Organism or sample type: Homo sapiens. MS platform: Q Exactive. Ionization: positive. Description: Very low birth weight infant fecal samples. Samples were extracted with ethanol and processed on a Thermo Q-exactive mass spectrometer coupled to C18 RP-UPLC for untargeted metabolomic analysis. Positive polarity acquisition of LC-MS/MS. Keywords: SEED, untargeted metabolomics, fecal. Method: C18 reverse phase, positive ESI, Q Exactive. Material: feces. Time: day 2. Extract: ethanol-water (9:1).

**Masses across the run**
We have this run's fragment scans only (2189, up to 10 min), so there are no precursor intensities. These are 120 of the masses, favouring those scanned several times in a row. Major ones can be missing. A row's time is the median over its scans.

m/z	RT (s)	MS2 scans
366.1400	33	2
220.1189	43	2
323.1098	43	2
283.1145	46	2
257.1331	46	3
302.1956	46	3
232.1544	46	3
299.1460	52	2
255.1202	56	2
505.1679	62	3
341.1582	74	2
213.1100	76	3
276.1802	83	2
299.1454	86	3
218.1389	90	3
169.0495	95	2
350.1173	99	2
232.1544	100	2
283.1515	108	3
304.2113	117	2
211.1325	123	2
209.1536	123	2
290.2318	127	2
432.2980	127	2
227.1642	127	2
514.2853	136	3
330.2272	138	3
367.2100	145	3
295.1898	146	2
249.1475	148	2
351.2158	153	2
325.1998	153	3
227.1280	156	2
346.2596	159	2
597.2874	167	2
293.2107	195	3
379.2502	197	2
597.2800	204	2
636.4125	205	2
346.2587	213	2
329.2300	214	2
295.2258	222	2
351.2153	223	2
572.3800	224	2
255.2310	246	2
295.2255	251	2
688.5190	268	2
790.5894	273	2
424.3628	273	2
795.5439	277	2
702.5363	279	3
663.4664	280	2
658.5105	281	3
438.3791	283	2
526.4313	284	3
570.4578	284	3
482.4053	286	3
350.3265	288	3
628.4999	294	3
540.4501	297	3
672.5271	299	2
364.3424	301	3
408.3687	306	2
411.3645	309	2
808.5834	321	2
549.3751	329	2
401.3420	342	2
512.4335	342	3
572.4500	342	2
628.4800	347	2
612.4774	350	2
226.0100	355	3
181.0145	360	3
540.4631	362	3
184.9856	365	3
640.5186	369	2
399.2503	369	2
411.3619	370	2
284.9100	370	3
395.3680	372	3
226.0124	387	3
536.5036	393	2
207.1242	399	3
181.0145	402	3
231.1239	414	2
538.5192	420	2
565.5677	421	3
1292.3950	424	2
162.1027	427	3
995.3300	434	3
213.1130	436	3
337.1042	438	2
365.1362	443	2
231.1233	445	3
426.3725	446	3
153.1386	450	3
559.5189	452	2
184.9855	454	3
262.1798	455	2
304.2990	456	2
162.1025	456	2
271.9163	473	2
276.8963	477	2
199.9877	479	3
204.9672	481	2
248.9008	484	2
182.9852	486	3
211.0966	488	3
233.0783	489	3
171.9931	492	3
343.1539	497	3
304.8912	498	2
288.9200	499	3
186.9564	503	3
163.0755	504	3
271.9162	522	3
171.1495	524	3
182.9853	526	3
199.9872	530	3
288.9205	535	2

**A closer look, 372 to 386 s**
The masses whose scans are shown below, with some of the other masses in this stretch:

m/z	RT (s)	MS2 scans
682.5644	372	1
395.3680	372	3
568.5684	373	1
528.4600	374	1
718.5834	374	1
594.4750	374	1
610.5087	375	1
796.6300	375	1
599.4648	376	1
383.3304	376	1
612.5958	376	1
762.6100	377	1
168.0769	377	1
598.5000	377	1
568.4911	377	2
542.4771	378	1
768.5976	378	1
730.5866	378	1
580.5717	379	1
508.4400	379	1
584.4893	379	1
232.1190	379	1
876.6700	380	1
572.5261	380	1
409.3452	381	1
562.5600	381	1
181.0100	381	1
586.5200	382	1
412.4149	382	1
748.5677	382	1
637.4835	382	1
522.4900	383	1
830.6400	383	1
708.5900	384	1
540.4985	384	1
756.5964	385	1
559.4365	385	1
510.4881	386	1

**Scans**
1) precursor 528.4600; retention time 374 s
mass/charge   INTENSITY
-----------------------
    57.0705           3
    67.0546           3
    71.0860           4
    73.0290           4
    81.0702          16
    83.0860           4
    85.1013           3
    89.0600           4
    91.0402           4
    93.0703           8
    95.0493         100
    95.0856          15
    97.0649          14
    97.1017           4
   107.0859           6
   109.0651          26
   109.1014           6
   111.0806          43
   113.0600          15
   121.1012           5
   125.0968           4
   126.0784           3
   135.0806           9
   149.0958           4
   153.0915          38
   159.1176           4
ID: Tentative formulas, best first: C31H62NO5+ 0.55. If right, neutral C31H58O5, [M+NH4]+. Assuming C31H62NO5+: assigned product ions: 159.1176 C12H15+, 153.0915 C9H13O2+, 135.0806 C9H11O+, 113.0600 C6H9O2+, 111.0806 C7H11O+, 109.1014 C8H13+, 109.0651 C7H9O+, 107.0859 C8H11+, 97.1017 C7H13+, 97.0649 C6H9O+, 95.0856 C7H11+, 95.0493 C6H7O+, 93.0703 C7H9+, 83.0860 C6H11+, 81.0702 C6H9+. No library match.

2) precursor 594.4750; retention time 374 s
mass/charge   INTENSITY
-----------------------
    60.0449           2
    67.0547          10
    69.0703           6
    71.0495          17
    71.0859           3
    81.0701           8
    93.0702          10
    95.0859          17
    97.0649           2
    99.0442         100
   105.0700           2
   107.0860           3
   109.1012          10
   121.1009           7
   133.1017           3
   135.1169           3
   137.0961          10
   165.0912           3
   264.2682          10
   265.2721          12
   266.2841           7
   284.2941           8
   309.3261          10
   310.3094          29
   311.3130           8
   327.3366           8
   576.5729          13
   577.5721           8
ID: Small ions: 109.1012 C8H13+, 95.0859 C7H11+, 93.0702 C7H9+, 81.0701 C6H9+, 69.0703 C5H9+, 67.0547 C5H7+. Formula: undetermined. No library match.

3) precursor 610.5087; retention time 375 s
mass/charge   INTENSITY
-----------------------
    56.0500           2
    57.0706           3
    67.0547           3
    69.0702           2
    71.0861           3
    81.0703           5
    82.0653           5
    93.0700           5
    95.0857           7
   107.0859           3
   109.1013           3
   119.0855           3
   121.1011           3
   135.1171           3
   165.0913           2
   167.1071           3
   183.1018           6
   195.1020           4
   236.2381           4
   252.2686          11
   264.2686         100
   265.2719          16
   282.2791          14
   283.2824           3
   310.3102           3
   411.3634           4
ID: Small ions: 95.0857 C7H11+, 82.0653 C5H8N+, 81.0703 C6H9+. Formula: undetermined. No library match.

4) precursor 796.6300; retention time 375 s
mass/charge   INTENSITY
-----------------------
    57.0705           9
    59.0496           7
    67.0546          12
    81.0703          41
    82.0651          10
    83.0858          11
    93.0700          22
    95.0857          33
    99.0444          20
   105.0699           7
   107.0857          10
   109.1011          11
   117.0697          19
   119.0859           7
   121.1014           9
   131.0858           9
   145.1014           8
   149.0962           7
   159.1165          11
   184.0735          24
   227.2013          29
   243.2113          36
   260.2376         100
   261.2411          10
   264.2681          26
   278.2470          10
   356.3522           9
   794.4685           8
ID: Tentatively the lipid HexCer 40:3;O3 (C46H85NO9, [M+H]+).
Assigned peaks: 356.3522 = C22H46NO2+; 278.2470 = C18H32NO+; 264.2681 = C18H34N+; 260.2376 = C18H30N+; 243.2113 = C18H27+; 227.2013 = C14H27O2+; 159.1165 = C12H15+; 149.0962 = C10H13O+; 145.1014 = C11H13+; 131.0858 = C10H11+; 119.0859 = C9H11+; 117.0697 = C9H9+; 109.1011 = C8H13+; 107.0857 = C8H11+; 105.0699 = C8H9+; 99.0444 = C5H7O2+; 95.0857 = C7H11+; 93.0700 = C7H9+; 83.0858 = C6H11+; 82.0651 = C5H8N+; 81.0703 = C6H9+; 67.0546 = C5H7+; 59.0496 = C3H7O+; 57.0705 = C4H9+

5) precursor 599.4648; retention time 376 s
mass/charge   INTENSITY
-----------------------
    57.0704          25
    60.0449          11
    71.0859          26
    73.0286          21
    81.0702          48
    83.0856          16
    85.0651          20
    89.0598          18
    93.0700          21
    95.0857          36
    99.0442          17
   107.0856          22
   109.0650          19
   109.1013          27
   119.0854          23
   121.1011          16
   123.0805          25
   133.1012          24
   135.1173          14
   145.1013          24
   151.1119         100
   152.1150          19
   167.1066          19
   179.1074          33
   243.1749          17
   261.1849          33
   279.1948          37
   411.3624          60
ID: Best ion formula, uncertain: C38H63O5+. A better scan would help confirm this.
Assigned peaks: 411.3624 = C29H47O+; 279.1948 = C17H27O3+; 261.1849 = C17H25O2+; 243.1749 = C17H23O+; 179.1074 = C11H15O2+; 167.1066 = C10H15O2+; 151.1119 = C10H15O+; 145.1013 = C11H13+; 135.1173 = C10H15+; 133.1012 = C10H13+; 123.0805 = C8H11O+; 119.0854 = C9H11+; 109.1013 = C8H13+; 109.0650 = C7H9O+; 107.0856 = C8H11+; 99.0442 = C5H7O2+; 95.0857 = C7H11+; 93.0700 = C7H9+; 85.0651 = C5H9O+; 83.0856 = C6H11+; 81.0702 = C6H9+; 73.0286 = C3H5O2+; 71.0859 = C5H11+; 57.0704 = C4H9+
Structure candidates for C38H62O5 [M+H]+, most likely first: CCC(CCC(C)C1CCC2C3C(=O)C=C4CC(OC(=O)CCCCCCCC(=O)O)CCC4(C)C3CCC12C)C(C)C (in silico): 10%; CCCCCCCCCCCCC=CC12C(=O)OC3(C)OC4(C)OC(=O)C(=CC1CCCCCCCCCCCC)C4C32: 5%; other: 85%

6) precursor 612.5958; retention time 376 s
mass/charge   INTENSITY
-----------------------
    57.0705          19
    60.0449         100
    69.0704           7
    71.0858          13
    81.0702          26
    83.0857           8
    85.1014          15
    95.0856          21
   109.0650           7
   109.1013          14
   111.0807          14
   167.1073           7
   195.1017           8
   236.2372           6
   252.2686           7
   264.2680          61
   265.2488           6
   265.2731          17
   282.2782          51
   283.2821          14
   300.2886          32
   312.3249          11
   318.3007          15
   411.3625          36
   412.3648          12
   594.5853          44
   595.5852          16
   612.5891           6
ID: Tentatively the lipid Cer 38:0;O3 (C38H77NO4, [M+H]+).
Assigned peaks: 612.5891 = precursor; 594.5853 = C38H76NO3+ (loss of H2O); 318.3007 = C18H40NO3+; 312.3249 = C20H42NO+; 300.2886 = C18H38NO2+; 282.2782 = C18H36NO+; 264.2680 = C18H34N+; 252.2686 = C17H34N+; 236.2372 = C16H30N+; 167.1073 = C10H15O2+; 111.0807 = C7H11O+; 109.1013 = C8H13+; 109.0650 = C7H9O+; 95.0856 = C7H11+; 85.1014 = C6H13+; 83.0857 = C6H11+; 81.0702 = C6H9+; 71.0858 = C5H11+; 69.0704 = C5H9+; 60.0449 = C2H6NO+; 57.0705 = C4H9+

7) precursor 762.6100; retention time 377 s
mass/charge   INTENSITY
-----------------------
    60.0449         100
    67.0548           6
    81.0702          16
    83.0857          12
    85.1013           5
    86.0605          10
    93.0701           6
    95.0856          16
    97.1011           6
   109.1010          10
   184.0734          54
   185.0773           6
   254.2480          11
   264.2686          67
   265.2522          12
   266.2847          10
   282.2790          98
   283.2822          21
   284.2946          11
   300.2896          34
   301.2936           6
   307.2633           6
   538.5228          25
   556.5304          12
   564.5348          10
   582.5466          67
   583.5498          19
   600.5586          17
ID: Mass differences fit C6H10O5 to 600.5586, C6H12O6 to 582.5466. Small ions: 109.1010 C8H13+, 97.1011 C7H13+, 95.0856 C7H11+, 93.0701 C7H9+, 86.0605 C4H8NO+, 85.1013 C6H13+, 83.0857 C6H11+, 81.0702 C6H9+, 67.0548 C5H7+, 60.0449 C2H6NO+. Formula: undetermined. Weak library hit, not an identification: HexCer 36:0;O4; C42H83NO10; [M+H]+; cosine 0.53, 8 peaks.

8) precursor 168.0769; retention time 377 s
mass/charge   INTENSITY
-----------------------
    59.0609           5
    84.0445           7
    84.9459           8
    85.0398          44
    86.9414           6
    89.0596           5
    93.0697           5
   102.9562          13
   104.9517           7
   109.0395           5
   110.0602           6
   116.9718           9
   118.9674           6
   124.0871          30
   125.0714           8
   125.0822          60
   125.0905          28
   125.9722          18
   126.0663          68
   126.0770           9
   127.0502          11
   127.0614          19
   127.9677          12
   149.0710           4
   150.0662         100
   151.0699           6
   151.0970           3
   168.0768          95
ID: Ion C7H10N3O2+, likely [M+H]+ of C7H9N3O2; structure open.
Assigned peaks: 168.0768 = precursor; 150.0662 = C7H8N3O+ (loss of H2O); 127.0502 = C5H7N2O2+ (loss of C2H3N); 126.0663 = C5H8N3O+ (loss of C2H2O); 125.0714 = C6H9N2O+ (loss of HNCO); 124.0871 = C6H10N3+ (loss of CO2); 110.0602 = C6H8NO+ (loss of CH2N2O); 109.0395 = C5H5N2O+ (loss of C2H5NO); 85.0398 = C3H5N2O+ (loss of C4H5NO); 84.0445 = C4H6NO+ (loss of C3H4N2O); 59.0609 = C2H7N2+

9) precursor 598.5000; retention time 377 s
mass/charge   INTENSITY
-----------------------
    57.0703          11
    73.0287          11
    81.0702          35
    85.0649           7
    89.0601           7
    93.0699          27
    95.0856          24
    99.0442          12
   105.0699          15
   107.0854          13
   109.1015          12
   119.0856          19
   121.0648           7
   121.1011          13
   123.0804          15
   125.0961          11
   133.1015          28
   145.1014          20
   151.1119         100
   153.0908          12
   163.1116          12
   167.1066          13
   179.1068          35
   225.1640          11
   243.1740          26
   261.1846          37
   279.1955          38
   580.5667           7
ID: Best ion formula, uncertain: C35H68NO6+. A better scan would help confirm this.
Assigned peaks: 279.1955 = C17H27O3+; 261.1846 = C17H25O2+; 243.1740 = C17H23O+; 225.1640 = C17H21+; 179.1068 = C11H15O2+; 167.1066 = C10H15O2+; 163.1116 = C11H15O+; 153.0908 = C9H13O2+; 151.1119 = C10H15O+; 145.1014 = C11H13+; 133.1015 = C10H13+; 125.0961 = C8H13O+; 123.0804 = C8H11O+; 121.0648 = C8H9O+; 119.0856 = C9H11+; 109.1015 = C8H13+; 107.0854 = C8H11+; 105.0699 = C8H9+; 99.0442 = C5H7O2+; 95.0856 = C7H11+; 93.0699 = C7H9+; 85.0649 = C5H9O+; 81.0702 = C6H9+; 73.0287 = C3H5O2+; 57.0703 = C4H9+

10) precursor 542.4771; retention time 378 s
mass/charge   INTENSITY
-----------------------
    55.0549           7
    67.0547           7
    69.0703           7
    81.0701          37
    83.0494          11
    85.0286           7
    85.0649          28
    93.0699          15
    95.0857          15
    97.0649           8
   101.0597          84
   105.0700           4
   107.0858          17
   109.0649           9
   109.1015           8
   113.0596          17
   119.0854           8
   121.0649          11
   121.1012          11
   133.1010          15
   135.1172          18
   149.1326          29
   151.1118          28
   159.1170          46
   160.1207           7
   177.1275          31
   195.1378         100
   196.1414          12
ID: Tentative formulas, best first: C32H64NO5+ 0.75. If right, neutral C32H60O5, [M+NH4]+. Assuming C32H64NO5+: peaks explained: 195.1378 C12H19O2+, 177.1275 C12H17O+, 159.1170 C12H15+, 151.1118 C10H15O+, 149.1326 C11H17+, 135.1172 C10H15+, 133.1010 C10H13+, 121.0649 C8H9O+, 119.0854 C9H11+, 113.0596 C6H9O2+, 109.1015 C8H13+, 109.0649 C7H9O+, 107.0858 C8H11+, 105.0700 C8H9+, 101.0597 C5H9O2+, 97.0649 C6H9O+, 95.0857 C7H11+, 93.0699 C7H9+, 85.0649 C5H9O+, 85.0286 C4H5O2+, 83.0494 C5H7O+, 81.0701 C6H9+, 69.0703 C5H9+, 67.0547 C5H7+, 55.0549 C4H7+. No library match.

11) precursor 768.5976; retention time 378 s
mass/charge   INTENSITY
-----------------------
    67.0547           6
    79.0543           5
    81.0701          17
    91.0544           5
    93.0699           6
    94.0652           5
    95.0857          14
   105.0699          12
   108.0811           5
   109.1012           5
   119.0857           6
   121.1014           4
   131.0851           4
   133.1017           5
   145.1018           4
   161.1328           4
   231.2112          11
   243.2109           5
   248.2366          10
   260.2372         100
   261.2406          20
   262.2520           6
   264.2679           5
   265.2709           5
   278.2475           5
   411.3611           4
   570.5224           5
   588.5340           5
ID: Tentatively the lipid HexCer 38:3;O3 (C44H81NO9, [M+H]+). A better scan would help confirm this.
Assigned peaks: 588.5340 = C38H70NO3+; 411.3611 = C29H47O+; 278.2475 = C18H32NO+; 264.2679 = C18H34N+; 262.2520 = C18H32N+; 260.2372 = C18H30N+; 248.2366 = C17H30N+; 243.2109 = C18H27+; 231.2112 = C17H27+; 161.1328 = C12H17+; 145.1018 = C11H13+; 133.1017 = C10H13+; 131.0851 = C10H11+; 119.0857 = C9H11+; 109.1012 = C8H13+; 108.0811 = C7H10N+; 105.0699 = C8H9+; 95.0857 = C7H11+; 94.0652 = C6H8N+; 93.0699 = C7H9+; 91.0544 = C7H7+; 81.0701 = C6H9+; 79.0543 = C6H7+; 67.0547 = C5H7+

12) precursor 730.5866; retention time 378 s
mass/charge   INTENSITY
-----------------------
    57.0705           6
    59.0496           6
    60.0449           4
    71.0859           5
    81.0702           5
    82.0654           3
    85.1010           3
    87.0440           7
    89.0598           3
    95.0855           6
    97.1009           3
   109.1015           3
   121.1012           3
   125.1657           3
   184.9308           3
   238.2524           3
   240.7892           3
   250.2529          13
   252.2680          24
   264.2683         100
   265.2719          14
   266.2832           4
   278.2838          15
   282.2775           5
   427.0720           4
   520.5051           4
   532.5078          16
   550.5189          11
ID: Small ions: 95.0855 C7H11+, 87.0440 C4H7O2+, 59.0496 C3H7O+, 57.0705 C4H9+. Tentative formulas, best first: C41H80NO9+ 0.26. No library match. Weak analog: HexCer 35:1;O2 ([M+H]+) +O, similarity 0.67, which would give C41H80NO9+.

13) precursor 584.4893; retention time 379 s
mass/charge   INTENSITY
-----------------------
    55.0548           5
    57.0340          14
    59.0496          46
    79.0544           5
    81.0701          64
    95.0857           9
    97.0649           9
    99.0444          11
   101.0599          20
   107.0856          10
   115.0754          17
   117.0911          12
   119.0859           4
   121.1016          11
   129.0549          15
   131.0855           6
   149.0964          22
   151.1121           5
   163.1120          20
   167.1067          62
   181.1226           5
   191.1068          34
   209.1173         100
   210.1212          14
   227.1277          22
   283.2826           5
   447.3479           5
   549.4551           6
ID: Tentative formulas, best first: C34H66NO6+ 0.73. If right, neutral C34H62O6, [M+NH4]+. Assuming C34H66NO6+: peaks explained: 549.4551 C34H61O5+, 227.1277 C12H19O4+, 209.1173 C12H17O3+, 191.1068 C12H15O2+, 181.1226 C11H17O2+, 167.1067 C10H15O2+, 163.1120 C11H15O+, 151.1121 C10H15O+, 149.0964 C10H13O+, 131.0855 C10H11+, 129.0549 C6H9O3+, 119.0859 C9H11+, 117.0911 C6H13O2+, 115.0754 C6H11O2+, 107.0856 C8H11+, 101.0599 C5H9O2+, 99.0444 C5H7O2+, 97.0649 C6H9O+, 95.0857 C7H11+, 81.0701 C6H9+, 79.0544 C6H7+, 59.0496 C3H7O+, 57.0340 C3H5O+, 55.0548 C4H7+. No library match.

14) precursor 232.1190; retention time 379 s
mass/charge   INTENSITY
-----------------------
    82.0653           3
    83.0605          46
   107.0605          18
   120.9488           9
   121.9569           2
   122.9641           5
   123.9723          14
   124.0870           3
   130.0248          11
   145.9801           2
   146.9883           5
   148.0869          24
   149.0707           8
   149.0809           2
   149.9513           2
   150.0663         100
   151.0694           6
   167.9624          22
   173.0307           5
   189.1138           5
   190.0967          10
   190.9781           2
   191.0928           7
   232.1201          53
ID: Ion C11H14N5O+, likely [M+H]+ of C11H13N5O; structure open.
Assigned peaks: 232.1201 = precursor; 191.0928 = C9H11N4O+ (loss of C2H3N); 190.0967 = C10H12N3O+ (loss of CH2N2); 189.1138 = C10H13N4+ (loss of HNCO); 150.0663 = C7H8N3O+ (loss of C4H6N2); 149.0707 = C8H9N2O+ (loss of C3H5N3); 148.0869 = C8H10N3+ (loss of C3H4N2O); 107.0605 = C6H7N2+; 83.0605 = C4H7N2+

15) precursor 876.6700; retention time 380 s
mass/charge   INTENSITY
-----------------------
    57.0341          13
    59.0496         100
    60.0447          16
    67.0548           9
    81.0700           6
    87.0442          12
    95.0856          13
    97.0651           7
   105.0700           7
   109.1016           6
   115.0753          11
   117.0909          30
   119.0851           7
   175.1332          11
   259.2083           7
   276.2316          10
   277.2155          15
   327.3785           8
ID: Small ions: 119.0851 C9H11+, 109.1016 C8H13+, 105.0700 C8H9+, 95.0856 C7H11+, 87.0442 C4H7O2+, 81.0700 C6H9+, 67.0548 C5H7+, 60.0447 C2H6NO+, 59.0496 C3H7O+, 57.0341 C3H5O+. Formula: undetermined. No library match.

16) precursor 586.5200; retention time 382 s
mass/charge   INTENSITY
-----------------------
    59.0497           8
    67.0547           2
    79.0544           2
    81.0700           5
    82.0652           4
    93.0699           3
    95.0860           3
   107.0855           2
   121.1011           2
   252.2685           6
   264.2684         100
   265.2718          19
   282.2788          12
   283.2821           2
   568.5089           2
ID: Tentatively the lipid Cer 38:5;O2 (C38H67NO3, [M+H]+).
Assigned peaks: 282.2788 = C18H36NO+; 264.2684 = C18H34N+; 252.2685 = C17H34N+; 82.0652 = C5H8N+; 81.0700 = C6H9+; 59.0497 = C3H7O+

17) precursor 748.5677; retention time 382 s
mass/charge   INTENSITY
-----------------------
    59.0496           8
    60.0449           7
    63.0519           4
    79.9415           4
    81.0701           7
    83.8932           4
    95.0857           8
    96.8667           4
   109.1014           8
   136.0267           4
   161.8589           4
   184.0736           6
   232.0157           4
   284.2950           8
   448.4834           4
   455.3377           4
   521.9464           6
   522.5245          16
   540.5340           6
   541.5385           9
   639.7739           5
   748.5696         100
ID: Small ions: 109.1014 C8H13+, 95.0857 C7H11+, 81.0701 C6H9+, 60.0449 C2H6NO+, 59.0496 C3H7O+. Formula: undetermined. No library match.

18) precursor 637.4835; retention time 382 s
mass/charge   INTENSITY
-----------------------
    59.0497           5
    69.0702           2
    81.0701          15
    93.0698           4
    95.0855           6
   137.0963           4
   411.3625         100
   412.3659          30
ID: Small ions: 95.0855 C7H11+, 81.0701 C6H9+. Formula: undetermined. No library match.

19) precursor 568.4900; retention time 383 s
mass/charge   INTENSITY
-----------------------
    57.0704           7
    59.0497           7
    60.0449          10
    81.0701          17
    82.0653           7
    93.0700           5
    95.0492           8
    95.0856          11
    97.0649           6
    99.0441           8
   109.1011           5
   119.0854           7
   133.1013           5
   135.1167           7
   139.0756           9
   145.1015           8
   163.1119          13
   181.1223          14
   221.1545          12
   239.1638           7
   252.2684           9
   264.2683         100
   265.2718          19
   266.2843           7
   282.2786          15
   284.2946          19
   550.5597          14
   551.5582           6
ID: Small ions: 145.1015 C11H13+, 135.1167 C10H15+, 119.0854 C9H11+, 95.0856 C7H11+, 93.0700 C7H9+, 82.0653 C5H8N+, 81.0701 C6H9+, 60.0449 C2H6NO+, 59.0497 C3H7O+, 57.0704 C4H9+. Tentative formulas, best first: C34H66NO5+ 0.30. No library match.

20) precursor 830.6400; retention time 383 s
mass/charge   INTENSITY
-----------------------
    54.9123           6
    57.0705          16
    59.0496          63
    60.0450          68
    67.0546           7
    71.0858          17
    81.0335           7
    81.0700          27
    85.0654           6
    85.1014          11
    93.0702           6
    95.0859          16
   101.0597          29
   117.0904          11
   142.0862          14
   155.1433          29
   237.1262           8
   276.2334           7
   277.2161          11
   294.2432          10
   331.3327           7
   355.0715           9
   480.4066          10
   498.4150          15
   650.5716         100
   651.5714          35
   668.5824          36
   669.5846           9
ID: Small ions: 95.0859 C7H11+, 93.0702 C7H9+, 85.1014 C6H13+, 85.0654 C5H9O+, 81.0700 C6H9+, 71.0858 C5H11+, 67.0546 C5H7+, 60.0450 C2H6NO+, 59.0496 C3H7O+, 57.0705 C4H9+. Formula: undetermined. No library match.

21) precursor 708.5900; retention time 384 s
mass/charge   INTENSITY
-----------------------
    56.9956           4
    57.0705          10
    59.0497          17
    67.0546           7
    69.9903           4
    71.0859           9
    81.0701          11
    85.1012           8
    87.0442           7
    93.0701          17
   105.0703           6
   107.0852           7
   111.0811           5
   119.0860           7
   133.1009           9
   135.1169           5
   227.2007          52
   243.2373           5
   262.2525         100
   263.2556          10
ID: Small ions: 135.1169 C10H15+, 133.1009 C10H13+, 119.0860 C9H11+, 107.0852 C8H11+, 105.0703 C8H9+, 93.0701 C7H9+, 87.0442 C4H7O2+, 85.1012 C6H13+, 81.0701 C6H9+, 71.0859 C5H11+, 67.0546 C5H7+, 59.0497 C3H7O+, 57.0705 C4H9+. Formula: undetermined. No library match.

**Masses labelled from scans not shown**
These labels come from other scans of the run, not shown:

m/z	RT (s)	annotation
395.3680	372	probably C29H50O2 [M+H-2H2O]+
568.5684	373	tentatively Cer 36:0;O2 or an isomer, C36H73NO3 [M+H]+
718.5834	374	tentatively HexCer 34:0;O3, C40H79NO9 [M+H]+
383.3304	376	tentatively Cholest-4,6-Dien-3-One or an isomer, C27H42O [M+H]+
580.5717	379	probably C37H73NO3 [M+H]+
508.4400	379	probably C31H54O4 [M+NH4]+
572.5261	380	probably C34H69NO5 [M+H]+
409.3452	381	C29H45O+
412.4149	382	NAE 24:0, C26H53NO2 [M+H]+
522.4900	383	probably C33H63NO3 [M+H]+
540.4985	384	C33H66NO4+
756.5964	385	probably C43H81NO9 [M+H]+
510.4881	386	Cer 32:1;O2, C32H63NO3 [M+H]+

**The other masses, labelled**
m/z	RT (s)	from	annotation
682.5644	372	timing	probably [M+H-2H2O]+ of the molecule that gives 718.5834 (tentatively HexCer 34:0;O3)
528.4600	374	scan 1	no label
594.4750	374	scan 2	no label
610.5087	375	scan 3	no label
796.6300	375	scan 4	tentatively HexCer 40:3;O3, C46H85NO9 [M+H]+
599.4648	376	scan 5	tentatively C38H63O5+
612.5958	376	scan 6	tentatively Cer 38:0;O3, C38H77NO4 [M+H]+
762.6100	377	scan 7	no label
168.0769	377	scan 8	probably C7H9N3O2 [M+H]+
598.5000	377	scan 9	tentatively C35H68NO6+
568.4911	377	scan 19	no label
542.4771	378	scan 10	no label
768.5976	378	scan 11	tentatively HexCer 38:3;O3, C44H81NO9 [M+H]+
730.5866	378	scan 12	no label
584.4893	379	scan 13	no label
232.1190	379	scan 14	probably C11H13N5O [M+H]+
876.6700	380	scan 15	no label
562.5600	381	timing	probably [M+H-H2O]+ of the molecule that gives 580.5717 (C37H73NO3)
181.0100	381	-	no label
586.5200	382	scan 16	tentatively Cer 38:5;O2, C38H67NO3 [M+H]+
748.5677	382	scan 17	no label
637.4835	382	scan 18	no label
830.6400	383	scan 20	no label
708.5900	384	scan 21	no label
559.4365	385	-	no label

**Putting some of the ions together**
- At 374 s, 2 masses probably come from one molecule, tentatively HexCer 34:0;O3 (C40H79NO9): 718.5834 [M+H]+ and 682.5644 [M+H-2H2O]+.
- At 379 s, 2 masses probably come from one molecule, C37H73NO3: 580.5717 [M+H]+ and 562.5600 [M+H-H2O]+.